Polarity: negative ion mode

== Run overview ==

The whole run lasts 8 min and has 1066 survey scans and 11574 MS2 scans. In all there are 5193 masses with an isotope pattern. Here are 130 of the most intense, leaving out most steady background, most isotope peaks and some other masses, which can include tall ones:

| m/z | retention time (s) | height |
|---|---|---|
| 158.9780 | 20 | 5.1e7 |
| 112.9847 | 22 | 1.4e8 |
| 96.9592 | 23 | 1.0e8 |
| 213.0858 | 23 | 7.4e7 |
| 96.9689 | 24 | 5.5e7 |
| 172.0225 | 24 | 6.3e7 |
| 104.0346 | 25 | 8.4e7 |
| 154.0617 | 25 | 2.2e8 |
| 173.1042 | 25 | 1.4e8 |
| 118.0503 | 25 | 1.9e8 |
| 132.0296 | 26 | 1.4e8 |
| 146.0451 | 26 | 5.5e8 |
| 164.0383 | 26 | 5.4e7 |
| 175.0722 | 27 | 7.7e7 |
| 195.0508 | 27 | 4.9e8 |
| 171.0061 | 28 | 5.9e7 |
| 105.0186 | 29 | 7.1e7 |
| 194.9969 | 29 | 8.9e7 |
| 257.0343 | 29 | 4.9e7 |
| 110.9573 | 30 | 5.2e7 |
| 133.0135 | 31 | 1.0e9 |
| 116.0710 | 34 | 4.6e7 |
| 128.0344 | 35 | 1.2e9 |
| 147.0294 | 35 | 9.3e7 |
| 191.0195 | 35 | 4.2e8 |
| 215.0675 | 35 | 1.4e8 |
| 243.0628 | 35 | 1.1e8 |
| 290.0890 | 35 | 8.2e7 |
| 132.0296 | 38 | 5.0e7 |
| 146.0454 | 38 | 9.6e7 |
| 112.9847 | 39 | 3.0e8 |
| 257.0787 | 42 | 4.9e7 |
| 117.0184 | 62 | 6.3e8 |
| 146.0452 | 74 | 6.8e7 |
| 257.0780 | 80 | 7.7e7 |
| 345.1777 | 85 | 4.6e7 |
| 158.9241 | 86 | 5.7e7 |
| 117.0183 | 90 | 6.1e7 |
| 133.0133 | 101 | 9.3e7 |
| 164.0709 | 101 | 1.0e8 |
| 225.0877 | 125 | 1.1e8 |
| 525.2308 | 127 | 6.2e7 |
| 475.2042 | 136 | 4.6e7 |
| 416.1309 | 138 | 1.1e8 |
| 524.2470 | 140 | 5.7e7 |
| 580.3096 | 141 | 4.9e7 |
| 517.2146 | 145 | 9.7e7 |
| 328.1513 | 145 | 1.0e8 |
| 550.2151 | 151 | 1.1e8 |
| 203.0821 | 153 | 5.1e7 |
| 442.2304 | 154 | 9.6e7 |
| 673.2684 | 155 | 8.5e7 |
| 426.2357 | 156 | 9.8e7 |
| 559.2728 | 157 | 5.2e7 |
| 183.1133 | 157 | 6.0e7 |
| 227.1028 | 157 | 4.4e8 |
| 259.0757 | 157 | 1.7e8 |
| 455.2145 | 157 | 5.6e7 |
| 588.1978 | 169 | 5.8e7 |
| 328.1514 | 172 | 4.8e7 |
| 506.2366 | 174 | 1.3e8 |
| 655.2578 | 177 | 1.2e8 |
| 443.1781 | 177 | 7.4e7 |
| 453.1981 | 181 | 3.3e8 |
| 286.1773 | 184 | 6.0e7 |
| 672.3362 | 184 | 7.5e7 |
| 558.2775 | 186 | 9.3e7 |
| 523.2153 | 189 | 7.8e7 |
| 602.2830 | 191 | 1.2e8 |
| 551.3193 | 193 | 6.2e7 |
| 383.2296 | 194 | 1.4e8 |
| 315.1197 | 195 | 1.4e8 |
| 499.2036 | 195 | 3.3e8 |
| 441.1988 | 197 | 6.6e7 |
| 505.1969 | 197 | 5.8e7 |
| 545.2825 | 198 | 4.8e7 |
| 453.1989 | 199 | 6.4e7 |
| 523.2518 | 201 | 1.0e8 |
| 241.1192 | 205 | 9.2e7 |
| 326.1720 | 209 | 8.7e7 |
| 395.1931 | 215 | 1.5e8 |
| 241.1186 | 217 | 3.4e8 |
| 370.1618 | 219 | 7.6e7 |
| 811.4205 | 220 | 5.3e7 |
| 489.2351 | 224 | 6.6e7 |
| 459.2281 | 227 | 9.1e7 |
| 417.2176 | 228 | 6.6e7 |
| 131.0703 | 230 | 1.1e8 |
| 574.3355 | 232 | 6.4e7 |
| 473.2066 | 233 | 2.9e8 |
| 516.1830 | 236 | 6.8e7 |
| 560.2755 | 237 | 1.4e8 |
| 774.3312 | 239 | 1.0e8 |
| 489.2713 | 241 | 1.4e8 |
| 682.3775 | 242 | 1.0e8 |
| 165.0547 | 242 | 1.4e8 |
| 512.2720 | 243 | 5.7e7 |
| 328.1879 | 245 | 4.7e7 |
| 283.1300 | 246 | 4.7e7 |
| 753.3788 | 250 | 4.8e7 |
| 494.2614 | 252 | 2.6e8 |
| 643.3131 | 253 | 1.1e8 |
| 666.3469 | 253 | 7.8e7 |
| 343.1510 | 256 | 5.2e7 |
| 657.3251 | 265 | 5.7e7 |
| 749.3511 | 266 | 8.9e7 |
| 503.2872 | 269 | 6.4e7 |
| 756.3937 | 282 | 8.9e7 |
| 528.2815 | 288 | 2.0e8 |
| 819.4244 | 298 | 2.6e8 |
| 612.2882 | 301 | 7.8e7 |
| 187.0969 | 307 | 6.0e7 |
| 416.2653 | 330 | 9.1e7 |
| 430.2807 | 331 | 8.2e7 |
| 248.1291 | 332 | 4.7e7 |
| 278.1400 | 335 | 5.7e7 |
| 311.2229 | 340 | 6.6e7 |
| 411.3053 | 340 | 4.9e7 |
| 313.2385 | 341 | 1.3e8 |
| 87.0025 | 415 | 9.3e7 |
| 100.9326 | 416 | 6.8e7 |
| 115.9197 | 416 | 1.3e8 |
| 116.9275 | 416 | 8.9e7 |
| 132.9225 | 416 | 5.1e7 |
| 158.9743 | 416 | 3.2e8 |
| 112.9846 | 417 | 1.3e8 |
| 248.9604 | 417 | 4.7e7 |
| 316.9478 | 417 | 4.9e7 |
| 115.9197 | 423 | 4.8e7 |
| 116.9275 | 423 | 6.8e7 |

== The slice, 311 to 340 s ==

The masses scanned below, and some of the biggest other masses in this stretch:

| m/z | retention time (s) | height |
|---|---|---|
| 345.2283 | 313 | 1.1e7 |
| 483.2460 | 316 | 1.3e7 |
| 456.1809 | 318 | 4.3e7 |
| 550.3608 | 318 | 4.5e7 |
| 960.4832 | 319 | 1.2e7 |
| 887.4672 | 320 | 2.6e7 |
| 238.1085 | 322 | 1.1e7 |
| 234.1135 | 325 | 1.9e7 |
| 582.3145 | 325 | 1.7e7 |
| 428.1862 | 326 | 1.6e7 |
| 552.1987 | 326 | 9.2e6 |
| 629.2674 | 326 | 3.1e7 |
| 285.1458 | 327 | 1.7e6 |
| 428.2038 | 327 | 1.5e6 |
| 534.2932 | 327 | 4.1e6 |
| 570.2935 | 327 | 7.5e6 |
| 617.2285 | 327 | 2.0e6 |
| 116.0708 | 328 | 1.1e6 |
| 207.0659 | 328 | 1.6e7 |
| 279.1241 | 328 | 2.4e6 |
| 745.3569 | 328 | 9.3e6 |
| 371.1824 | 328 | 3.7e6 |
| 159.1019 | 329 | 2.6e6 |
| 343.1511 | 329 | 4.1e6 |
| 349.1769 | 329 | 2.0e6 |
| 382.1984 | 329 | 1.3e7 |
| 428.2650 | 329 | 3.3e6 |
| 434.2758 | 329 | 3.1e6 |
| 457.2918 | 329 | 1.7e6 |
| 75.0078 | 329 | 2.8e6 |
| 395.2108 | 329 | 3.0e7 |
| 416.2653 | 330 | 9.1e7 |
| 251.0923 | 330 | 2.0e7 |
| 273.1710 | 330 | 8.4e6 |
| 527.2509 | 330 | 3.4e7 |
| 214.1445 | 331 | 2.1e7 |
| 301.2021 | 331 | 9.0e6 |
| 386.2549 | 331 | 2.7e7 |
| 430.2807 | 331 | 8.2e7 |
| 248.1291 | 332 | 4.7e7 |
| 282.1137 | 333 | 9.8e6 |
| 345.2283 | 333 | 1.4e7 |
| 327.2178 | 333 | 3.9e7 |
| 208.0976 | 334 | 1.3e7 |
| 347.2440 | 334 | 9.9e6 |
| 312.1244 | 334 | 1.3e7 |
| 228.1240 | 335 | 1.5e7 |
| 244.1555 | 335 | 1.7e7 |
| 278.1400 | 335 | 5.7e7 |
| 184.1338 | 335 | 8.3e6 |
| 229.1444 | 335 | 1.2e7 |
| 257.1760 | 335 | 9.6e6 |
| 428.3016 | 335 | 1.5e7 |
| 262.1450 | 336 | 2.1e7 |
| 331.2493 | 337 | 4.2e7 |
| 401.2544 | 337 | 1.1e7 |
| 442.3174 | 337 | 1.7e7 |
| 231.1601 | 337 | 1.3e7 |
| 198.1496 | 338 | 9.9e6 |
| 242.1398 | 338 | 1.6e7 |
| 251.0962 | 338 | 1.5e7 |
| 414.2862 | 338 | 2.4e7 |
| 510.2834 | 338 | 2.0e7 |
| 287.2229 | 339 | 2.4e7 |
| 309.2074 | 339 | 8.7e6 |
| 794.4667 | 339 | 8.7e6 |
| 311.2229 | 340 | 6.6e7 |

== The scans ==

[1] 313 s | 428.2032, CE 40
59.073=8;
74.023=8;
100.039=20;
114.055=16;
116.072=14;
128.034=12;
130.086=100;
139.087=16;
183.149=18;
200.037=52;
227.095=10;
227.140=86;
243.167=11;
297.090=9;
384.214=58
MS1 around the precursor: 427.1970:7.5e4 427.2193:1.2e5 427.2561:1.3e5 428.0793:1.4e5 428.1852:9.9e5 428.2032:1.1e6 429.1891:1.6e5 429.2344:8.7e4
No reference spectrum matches. Tentative formulas, best first: C19H30N3O8- 0.11. By mass alone: 128.034 C5H6NO3-, 114.055 C5H8NO2-, 74.023 C2H4NO2-. The spectrum may be mixed.

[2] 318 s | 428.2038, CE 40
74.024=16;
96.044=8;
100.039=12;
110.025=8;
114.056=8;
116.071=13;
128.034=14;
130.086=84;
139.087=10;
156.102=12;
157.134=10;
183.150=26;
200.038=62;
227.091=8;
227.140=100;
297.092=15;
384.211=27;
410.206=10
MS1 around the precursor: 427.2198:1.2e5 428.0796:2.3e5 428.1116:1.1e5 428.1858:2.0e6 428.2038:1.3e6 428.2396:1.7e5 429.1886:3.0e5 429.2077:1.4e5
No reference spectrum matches. Tentative formulas, best first: C19H30N3O8- 0.28. By mass alone: 128.034 C5H6NO3-, 116.071 C5H10NO2-, 114.056 C5H8NO2-, 110.025 C5H4NO2-, 100.039 C4H6NO2-, 74.024 C2H4NO2-. Often a marker: 74.024 (glycinate); isomers are possible. The spectrum may be mixed.

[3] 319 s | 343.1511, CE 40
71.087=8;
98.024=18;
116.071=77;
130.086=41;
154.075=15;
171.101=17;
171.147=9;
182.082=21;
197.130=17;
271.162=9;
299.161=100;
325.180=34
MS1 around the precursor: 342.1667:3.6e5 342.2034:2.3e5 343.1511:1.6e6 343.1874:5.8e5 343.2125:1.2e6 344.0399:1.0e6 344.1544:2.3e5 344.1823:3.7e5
Ion formula probably C15H23N2O7-. The spectrum may be mixed.
Peak formulas, by exact mass: 299.161 = C14H23N2O5-; 271.162 = C13H23N2O4-; 182.082 = C9H12NO3-; 171.147 = C9H19N2O-; 171.101 = C9H15O3-; 130.086 = C6H12NO2-; 116.071 = C5H10NO2-; 98.024 = C4H4NO2-

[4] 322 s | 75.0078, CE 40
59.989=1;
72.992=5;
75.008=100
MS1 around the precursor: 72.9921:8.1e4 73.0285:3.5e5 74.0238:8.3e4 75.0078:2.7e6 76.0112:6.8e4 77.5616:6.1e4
Ion formula probably C2H3O3-.

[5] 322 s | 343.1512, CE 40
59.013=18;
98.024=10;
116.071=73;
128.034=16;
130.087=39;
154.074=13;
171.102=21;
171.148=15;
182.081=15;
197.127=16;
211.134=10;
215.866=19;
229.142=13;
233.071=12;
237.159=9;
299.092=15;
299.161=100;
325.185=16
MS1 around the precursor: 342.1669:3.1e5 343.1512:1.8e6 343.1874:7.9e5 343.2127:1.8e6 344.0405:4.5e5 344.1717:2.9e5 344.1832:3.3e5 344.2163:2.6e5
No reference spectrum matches. Tentative formulas, best first: C15H23N2O7- 0.50. Losses from the precursor: CO2 to 299.161. By mass alone: 128.034 C5H6NO3-, 116.071 C5H10NO2-, 59.013 C2H3O2-. The spectrum may be mixed.

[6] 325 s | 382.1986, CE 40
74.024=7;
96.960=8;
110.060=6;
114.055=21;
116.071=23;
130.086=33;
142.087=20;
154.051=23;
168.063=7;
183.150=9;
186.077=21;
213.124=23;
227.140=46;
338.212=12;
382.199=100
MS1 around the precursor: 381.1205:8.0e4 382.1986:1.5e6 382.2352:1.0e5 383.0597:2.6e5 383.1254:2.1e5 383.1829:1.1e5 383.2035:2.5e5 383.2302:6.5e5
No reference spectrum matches. Tentative formulas, best first: C18H28N3O6- 0.38. By mass alone: 116.071 C5H10NO2-, 114.055 C5H8NO2-, 74.024 C2H4NO2-. Often a marker: 74.024 (glycinate); isomers are possible.

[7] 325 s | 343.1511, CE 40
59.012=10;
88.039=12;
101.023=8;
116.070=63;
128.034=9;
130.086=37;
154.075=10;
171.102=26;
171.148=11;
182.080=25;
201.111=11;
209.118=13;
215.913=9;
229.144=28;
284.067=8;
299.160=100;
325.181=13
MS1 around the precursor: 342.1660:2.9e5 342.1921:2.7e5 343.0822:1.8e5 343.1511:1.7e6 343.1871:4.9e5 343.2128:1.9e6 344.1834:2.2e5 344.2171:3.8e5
Ion formula probably C15H23N2O7-. The spectrum may be mixed.
Peak formulas, by exact mass: 299.160 = C14H23N2O5-; 229.144 = C12H21O4-; 209.118 = C12H17O3-; 201.111 = C10H17O4-; 182.080 = C9H12NO3-; 171.148 = C9H19N2O-; 171.102 = C9H15O3-; 130.086 = C6H12NO2-; 128.034 = C5H6NO3-; 116.070 = C5H10NO2-; 101.023 = C4H5O3-; 88.039 = C3H6NO2-; 59.012 = C2H3O2-

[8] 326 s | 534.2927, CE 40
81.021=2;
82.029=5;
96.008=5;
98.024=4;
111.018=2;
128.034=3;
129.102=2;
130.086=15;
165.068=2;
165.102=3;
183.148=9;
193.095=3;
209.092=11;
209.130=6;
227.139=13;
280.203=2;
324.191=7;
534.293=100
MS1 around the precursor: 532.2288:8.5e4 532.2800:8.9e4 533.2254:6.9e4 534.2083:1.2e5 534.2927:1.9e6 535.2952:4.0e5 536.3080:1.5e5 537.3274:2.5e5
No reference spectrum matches. No confident formula. By mass alone: 128.034 C5H6NO3-, 111.018 C4H3N2O2-, 98.024 C4H4NO2-, 96.008 C4H2NO2-.

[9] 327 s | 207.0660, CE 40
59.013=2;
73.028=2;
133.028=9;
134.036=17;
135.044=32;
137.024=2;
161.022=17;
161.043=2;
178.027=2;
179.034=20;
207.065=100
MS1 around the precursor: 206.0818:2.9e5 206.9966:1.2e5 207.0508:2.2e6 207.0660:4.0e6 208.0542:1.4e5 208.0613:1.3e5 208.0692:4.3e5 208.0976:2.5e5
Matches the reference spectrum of Ethyl caffeate. Formula C11H12O4, ion [M-H]-, structure c1(O)cc(C=CC(=O)OCC)ccc1O.
Peak formulas, by exact mass: 207.065 = C11H11O4- (precursor); 179.034 = C9H7O4- caffeate; 161.022 = C9H5O3-; 137.024 = C7H5O3-; 135.044 = C8H7O2- (*C=Cc1ccc(O)c(O)c1); 133.028 = C8H5O2- (*C=Cc1ccc(O)c(O)c1)

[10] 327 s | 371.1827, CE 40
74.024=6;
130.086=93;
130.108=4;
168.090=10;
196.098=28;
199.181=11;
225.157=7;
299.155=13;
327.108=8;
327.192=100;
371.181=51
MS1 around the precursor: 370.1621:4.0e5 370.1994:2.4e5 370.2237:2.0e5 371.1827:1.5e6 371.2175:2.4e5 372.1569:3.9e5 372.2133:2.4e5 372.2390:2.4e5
Composition C17H27N2O7-; not identified further. Class: Carboxylic acids and derivatives. A better scan would help confirm this.
Peak formulas, by exact mass: 371.181 = C17H27N2O7- (precursor); 327.192 = C16H27N2O5-; 225.157 = C12H21N2O2-; 199.181 = C11H23N2O-; 130.086 = C6H12NO2-; 74.024 = C2H4NO2-

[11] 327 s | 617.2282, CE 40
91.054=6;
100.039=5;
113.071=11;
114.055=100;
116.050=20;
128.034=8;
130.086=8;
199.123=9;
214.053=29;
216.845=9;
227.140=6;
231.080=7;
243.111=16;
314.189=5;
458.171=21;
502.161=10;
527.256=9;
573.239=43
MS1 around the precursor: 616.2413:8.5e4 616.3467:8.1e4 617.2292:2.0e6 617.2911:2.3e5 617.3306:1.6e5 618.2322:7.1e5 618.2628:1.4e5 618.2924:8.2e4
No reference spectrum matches. No confident formula. By mass alone: 128.034 C5H6NO3-, 116.050 C8H6N-, 114.055 C5H8NO2-, 113.071 C5H9N2O-.

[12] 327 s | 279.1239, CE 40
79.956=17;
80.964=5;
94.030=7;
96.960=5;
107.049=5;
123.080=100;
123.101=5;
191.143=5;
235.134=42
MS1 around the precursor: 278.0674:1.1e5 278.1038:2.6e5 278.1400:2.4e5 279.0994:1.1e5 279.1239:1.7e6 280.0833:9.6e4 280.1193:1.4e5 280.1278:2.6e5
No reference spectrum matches. Tentative formulas, best first: C15H19O5- 0.96. If right, neutral C15H20O5, [M-H]-. Under C15H19O5-: fragments: 235.134 C14H19O3-, 191.143 C13H19O-, 123.080 C8H11O-, 107.049 C7H7O-. Losses from the precursor: CO2 to 235.134.

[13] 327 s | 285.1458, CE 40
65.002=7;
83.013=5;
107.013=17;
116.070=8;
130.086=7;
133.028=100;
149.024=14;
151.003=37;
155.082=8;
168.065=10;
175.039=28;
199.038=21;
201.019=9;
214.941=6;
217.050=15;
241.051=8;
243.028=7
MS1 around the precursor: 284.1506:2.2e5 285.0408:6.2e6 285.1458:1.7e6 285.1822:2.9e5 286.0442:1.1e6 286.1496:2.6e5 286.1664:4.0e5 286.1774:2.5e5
Ion formula probably C13H21N2O5-. The call may need more than this one scan. The spectrum may be mixed.
Peak formulas, by exact mass: 175.039 = C10H7O3-; 168.065 = C8H10NO3-; 155.082 = C7H11N2O2-; 149.024 = C8H5O3-; 133.028 = C8H5O2-; 130.086 = C6H12NO2-; 116.070 = C5H10NO2-; 83.013 = C4H3O2-; 65.002 = C4HO-

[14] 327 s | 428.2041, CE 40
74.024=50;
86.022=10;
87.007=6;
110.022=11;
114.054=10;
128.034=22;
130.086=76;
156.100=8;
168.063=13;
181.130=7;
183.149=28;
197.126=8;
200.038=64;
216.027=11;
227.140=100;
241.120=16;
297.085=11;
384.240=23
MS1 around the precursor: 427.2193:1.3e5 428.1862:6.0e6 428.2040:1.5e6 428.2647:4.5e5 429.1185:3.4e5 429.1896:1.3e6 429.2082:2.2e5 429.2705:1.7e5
Composition C19H30N3O8-; not identified further. This ion alone may not settle the call.
Peak formulas, by exact mass: 297.085 = C16H13N2O4-; 241.120 = C16H17O2-; 227.140 = C11H19N2O3-; 216.027 = C11H6NO4-; 200.038 = C4H10NO8-; 197.126 = C10H17N2O2-; 183.149 = C10H19N2O-; 156.100 = C8H14NO2-; 130.086 = C6H12NO2-; 128.034 = C5H6NO3-; 114.054 = C5H8NO2-; 74.024 = C2H4NO2-

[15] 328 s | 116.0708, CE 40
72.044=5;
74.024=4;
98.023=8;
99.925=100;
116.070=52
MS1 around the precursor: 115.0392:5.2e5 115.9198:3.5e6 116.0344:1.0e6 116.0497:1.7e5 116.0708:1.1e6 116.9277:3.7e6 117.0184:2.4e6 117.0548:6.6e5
Ion C5H10NO2-, likely [M-H]- of C5H11NO2; structure open. The spectrum may be mixed.

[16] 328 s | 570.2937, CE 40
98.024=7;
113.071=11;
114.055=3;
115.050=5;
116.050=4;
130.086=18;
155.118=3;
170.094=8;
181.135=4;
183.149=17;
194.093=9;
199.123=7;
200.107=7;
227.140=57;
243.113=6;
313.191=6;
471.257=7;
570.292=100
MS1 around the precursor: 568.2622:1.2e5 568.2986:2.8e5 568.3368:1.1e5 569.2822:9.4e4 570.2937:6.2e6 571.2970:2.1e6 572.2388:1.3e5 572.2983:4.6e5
Ion C29H40N5O7-, likely [M-H]- of C29H41N5O7; structure open.
Peak formulas, by exact mass: 570.292 = C29H40N5O7- (precursor); 471.257 = C25H35N4O5-; 243.113 = C14H15N2O2-; 227.140 = C11H19N2O3-; 200.107 = C13H14NO-; 199.123 = C13H15N2-; 183.149 = C10H19N2O-; 155.118 = C8H15N2O-; 130.086 = C6H12NO2-; 116.050 = C8H6N-; 115.050 = C4H7N2O2-; 114.055 = C5H8NO2-; 113.071 = C5H9N2O-; 98.024 = C4H4NO2-

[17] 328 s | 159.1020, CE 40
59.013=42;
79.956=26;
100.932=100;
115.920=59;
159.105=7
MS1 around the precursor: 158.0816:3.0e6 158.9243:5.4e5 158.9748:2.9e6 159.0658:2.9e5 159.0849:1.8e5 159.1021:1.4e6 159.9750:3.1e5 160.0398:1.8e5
Reads as inorganic or metal-containing ion. The spectrum may be mixed.

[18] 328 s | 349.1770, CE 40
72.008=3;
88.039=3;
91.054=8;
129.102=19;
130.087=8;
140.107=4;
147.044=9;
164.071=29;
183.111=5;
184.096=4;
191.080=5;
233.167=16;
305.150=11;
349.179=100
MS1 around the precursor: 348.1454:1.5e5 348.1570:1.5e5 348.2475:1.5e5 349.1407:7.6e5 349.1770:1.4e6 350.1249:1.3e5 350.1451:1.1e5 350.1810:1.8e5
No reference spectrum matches. Tentative formulas, best first: C15H29N2O5S- 0.10. By mass alone: 130.087 C6H12NO2-, 88.039 C3H6NO2-, 72.008 C2H2NO2-.

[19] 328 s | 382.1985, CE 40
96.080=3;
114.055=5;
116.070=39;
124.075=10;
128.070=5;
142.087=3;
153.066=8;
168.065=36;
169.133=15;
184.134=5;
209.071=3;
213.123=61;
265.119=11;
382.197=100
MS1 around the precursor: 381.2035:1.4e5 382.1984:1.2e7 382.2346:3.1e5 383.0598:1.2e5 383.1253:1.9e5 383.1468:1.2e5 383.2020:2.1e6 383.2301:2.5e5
Composition C18H28N3O6-; not identified further.
Peak formulas, by exact mass: 382.197 = C18H28N3O6- (precursor); 265.119 = C13H17N2O4-; 213.123 = C10H17N2O3-; 209.071 = C13H9N2O-; 184.134 = C10H18NO2-; 169.133 = C9H17N2O-; 168.065 = C8H10NO3-; 153.066 = C7H9N2O2-; 142.087 = C7H12NO2-; 128.070 = C6H10NO2-; 124.075 = C7H10NO-; 116.070 = C5H10NO2-; 114.055 = C5H8NO2-; 96.080 = C6H10N-

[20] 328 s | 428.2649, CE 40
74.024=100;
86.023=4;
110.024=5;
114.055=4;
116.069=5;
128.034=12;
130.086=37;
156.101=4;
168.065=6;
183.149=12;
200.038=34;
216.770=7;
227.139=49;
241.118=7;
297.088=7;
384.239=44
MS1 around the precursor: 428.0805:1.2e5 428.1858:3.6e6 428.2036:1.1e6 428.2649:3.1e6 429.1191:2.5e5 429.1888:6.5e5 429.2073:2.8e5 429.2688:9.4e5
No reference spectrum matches. No confident formula. By mass alone: 128.034 C5H6NO3-, 110.024 C5H4NO2-, 74.024 C2H4NO2-. Often a marker: 74.024 (glycinate); isomers are possible. The spectrum may be mixed.

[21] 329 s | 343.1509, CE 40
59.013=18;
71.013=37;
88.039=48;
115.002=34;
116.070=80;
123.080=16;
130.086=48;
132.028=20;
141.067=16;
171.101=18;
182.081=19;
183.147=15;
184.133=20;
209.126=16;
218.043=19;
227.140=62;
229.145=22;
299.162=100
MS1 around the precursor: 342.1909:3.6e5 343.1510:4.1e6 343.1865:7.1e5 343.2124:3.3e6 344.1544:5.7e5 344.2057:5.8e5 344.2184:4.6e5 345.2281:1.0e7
Ion formula probably C15H23N2O7-. A better scan would help confirm this. The spectrum may be mixed.
Peak formulas, by exact mass: 227.140 = C11H19N2O3-; 184.133 = C10H18NO2-; 183.147 = C10H19N2O-; 182.081 = C9H12NO3-; 171.101 = C9H15O3-; 141.067 = C6H9N2O2-; 132.028 = C4H6NO4-; 130.086 = C6H12NO2-; 123.080 = C8H11O-; 116.070 = C5H10NO2-; 115.002 = C4H3O4-; 88.039 = C3H6NO2-; 71.013 = C3H3O2-; 59.013 = C2H3O2-

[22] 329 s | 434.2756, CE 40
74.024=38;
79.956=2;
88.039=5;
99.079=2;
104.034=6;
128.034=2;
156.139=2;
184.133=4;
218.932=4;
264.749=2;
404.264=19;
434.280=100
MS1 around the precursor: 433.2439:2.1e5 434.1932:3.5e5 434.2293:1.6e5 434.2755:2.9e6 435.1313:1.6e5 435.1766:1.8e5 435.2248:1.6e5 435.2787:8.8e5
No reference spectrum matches. Tentative formulas, best first: C21H40NO8- 0.79. Under C21H40NO8-: fragment formulas: 404.264 C20H38NO7-, 184.133 C10H18NO2-, 156.139 C9H18NO-, 128.034 C5H6NO3-, 104.034 C3H6NO3-, 99.079 C6H11O-, 88.039 C3H6NO2-, 74.024 C2H4NO2-. Losses from the precursor: CH2O to 404.264.

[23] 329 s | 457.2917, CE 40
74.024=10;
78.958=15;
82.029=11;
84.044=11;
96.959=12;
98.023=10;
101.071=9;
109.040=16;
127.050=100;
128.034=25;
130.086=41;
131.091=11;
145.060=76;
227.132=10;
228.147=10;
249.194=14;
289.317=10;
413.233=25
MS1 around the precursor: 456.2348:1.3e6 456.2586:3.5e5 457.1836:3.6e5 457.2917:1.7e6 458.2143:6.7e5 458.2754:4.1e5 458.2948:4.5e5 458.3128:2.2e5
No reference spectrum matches. Tentative formulas, best first: C23H41N2O7- 0.32. By mass alone: 101.071 C4H9N2O-, 74.024 C2H4NO2-.

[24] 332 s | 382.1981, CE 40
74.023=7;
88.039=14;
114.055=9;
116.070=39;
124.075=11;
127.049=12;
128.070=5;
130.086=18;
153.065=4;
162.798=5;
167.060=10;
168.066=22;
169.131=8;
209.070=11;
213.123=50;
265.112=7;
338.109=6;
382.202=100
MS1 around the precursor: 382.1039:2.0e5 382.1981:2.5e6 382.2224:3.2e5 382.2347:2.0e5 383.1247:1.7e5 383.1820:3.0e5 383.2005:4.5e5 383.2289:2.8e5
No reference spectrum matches. No confident formula. By mass alone: 116.070 C5H10NO2-, 88.039 C3H6NO2-, 74.023 C2H4NO2-.

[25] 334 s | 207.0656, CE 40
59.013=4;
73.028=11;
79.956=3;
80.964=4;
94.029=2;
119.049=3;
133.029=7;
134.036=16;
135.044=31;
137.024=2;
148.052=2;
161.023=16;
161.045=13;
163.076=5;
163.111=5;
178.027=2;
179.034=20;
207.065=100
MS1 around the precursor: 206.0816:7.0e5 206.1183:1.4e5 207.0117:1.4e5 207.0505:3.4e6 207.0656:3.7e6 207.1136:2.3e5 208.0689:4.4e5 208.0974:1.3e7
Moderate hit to Ethyl caffeate, CCOC(=O)C=Cc1ccc(O)c(O)c1; C11H12O4 as [M-H]-. The formula is firmer than the structure.
Peak formulas, by exact mass: 207.065 = C11H11O4- (precursor); 179.034 = C9H7O4-; 161.023 = C9H5O3-; 137.024 = C7H5O3-; 135.044 = C8H7O2-; 133.029 = C8H5O2-

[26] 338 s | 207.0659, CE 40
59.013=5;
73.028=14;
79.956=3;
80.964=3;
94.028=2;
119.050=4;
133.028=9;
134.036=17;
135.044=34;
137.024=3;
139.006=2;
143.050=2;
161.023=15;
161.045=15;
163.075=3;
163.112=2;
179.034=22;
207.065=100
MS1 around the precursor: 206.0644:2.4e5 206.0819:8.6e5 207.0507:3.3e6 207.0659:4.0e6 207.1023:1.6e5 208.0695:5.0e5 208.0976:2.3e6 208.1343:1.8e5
[M-H]- of C11H12O4. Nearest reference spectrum Ethyl caffeate, C(=Cc1ccc(O)c(O)c1)C(=O)OCC; the fit is partial, so an isomer is as likely.
Peak formulas, by exact mass: 207.065 = C11H11O4- (precursor); 179.034 = C9H7O4-; 161.023 = C9H5O3-; 137.024 = C7H5O3-; 135.044 = C8H7O2-; 133.028 = C8H5O2-

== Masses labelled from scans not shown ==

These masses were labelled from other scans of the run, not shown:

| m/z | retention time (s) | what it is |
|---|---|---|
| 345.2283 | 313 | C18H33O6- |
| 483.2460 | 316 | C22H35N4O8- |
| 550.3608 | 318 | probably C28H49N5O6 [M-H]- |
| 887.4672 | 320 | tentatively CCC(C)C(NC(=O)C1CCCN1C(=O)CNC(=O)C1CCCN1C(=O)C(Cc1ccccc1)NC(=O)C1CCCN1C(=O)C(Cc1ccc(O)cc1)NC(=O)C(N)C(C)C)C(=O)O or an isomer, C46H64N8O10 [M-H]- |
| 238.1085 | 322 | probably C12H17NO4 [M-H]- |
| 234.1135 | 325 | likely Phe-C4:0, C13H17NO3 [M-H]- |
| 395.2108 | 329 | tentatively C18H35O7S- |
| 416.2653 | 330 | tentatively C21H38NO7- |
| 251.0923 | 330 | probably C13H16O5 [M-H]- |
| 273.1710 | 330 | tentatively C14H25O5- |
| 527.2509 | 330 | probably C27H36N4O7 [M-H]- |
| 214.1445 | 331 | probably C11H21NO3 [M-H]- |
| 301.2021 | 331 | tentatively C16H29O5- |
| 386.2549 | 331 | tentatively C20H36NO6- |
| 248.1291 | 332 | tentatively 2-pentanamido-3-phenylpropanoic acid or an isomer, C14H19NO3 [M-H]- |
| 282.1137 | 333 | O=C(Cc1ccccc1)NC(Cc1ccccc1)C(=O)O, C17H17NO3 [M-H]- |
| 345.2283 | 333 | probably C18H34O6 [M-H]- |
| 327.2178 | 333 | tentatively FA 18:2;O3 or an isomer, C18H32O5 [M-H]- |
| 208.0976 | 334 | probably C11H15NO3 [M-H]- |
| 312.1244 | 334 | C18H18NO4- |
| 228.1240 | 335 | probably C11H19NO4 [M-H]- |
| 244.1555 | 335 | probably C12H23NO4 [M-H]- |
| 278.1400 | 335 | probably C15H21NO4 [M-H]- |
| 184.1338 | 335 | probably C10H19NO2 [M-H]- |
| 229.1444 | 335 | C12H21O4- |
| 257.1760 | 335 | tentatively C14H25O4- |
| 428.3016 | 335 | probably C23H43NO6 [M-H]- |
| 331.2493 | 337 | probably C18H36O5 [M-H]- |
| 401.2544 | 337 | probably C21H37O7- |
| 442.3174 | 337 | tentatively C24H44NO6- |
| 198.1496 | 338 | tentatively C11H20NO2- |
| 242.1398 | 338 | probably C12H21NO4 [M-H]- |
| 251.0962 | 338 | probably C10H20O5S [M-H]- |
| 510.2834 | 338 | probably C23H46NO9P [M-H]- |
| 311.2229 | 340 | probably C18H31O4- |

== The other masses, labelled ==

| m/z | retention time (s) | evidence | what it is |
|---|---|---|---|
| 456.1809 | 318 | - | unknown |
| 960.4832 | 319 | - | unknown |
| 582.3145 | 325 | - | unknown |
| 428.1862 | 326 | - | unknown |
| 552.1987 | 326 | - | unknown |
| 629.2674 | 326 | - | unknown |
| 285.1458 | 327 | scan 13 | tentatively C13H21N2O5- (the spectrum may be mixed) |
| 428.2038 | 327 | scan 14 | probably C19H30N3O8- |
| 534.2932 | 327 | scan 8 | unknown |
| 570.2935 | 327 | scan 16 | probably C29H41N5O7 [M-H]- |
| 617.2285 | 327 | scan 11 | unknown |
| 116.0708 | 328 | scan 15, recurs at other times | probably C5H11NO2 [M-H]- (the spectrum may be mixed) (perhaps background, or a peak's tail) |
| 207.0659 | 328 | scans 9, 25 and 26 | putatively Ethyl caffeate, C11H12O4 [M-H]- |
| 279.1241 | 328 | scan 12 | unknown |
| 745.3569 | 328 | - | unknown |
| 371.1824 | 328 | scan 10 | probably C17H27N2O7- |
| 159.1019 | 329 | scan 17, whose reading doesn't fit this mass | unknown |
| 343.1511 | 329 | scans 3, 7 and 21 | tentatively C15H23N2O7- (the spectrum may be mixed) |
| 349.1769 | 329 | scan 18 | unknown |
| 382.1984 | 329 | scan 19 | C18H28N3O6- |
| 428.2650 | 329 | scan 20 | unknown |
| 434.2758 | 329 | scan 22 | unknown |
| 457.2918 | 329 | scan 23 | unknown |
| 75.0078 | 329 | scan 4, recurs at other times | tentatively C2H3O3- (perhaps background, or a peak's tail) |
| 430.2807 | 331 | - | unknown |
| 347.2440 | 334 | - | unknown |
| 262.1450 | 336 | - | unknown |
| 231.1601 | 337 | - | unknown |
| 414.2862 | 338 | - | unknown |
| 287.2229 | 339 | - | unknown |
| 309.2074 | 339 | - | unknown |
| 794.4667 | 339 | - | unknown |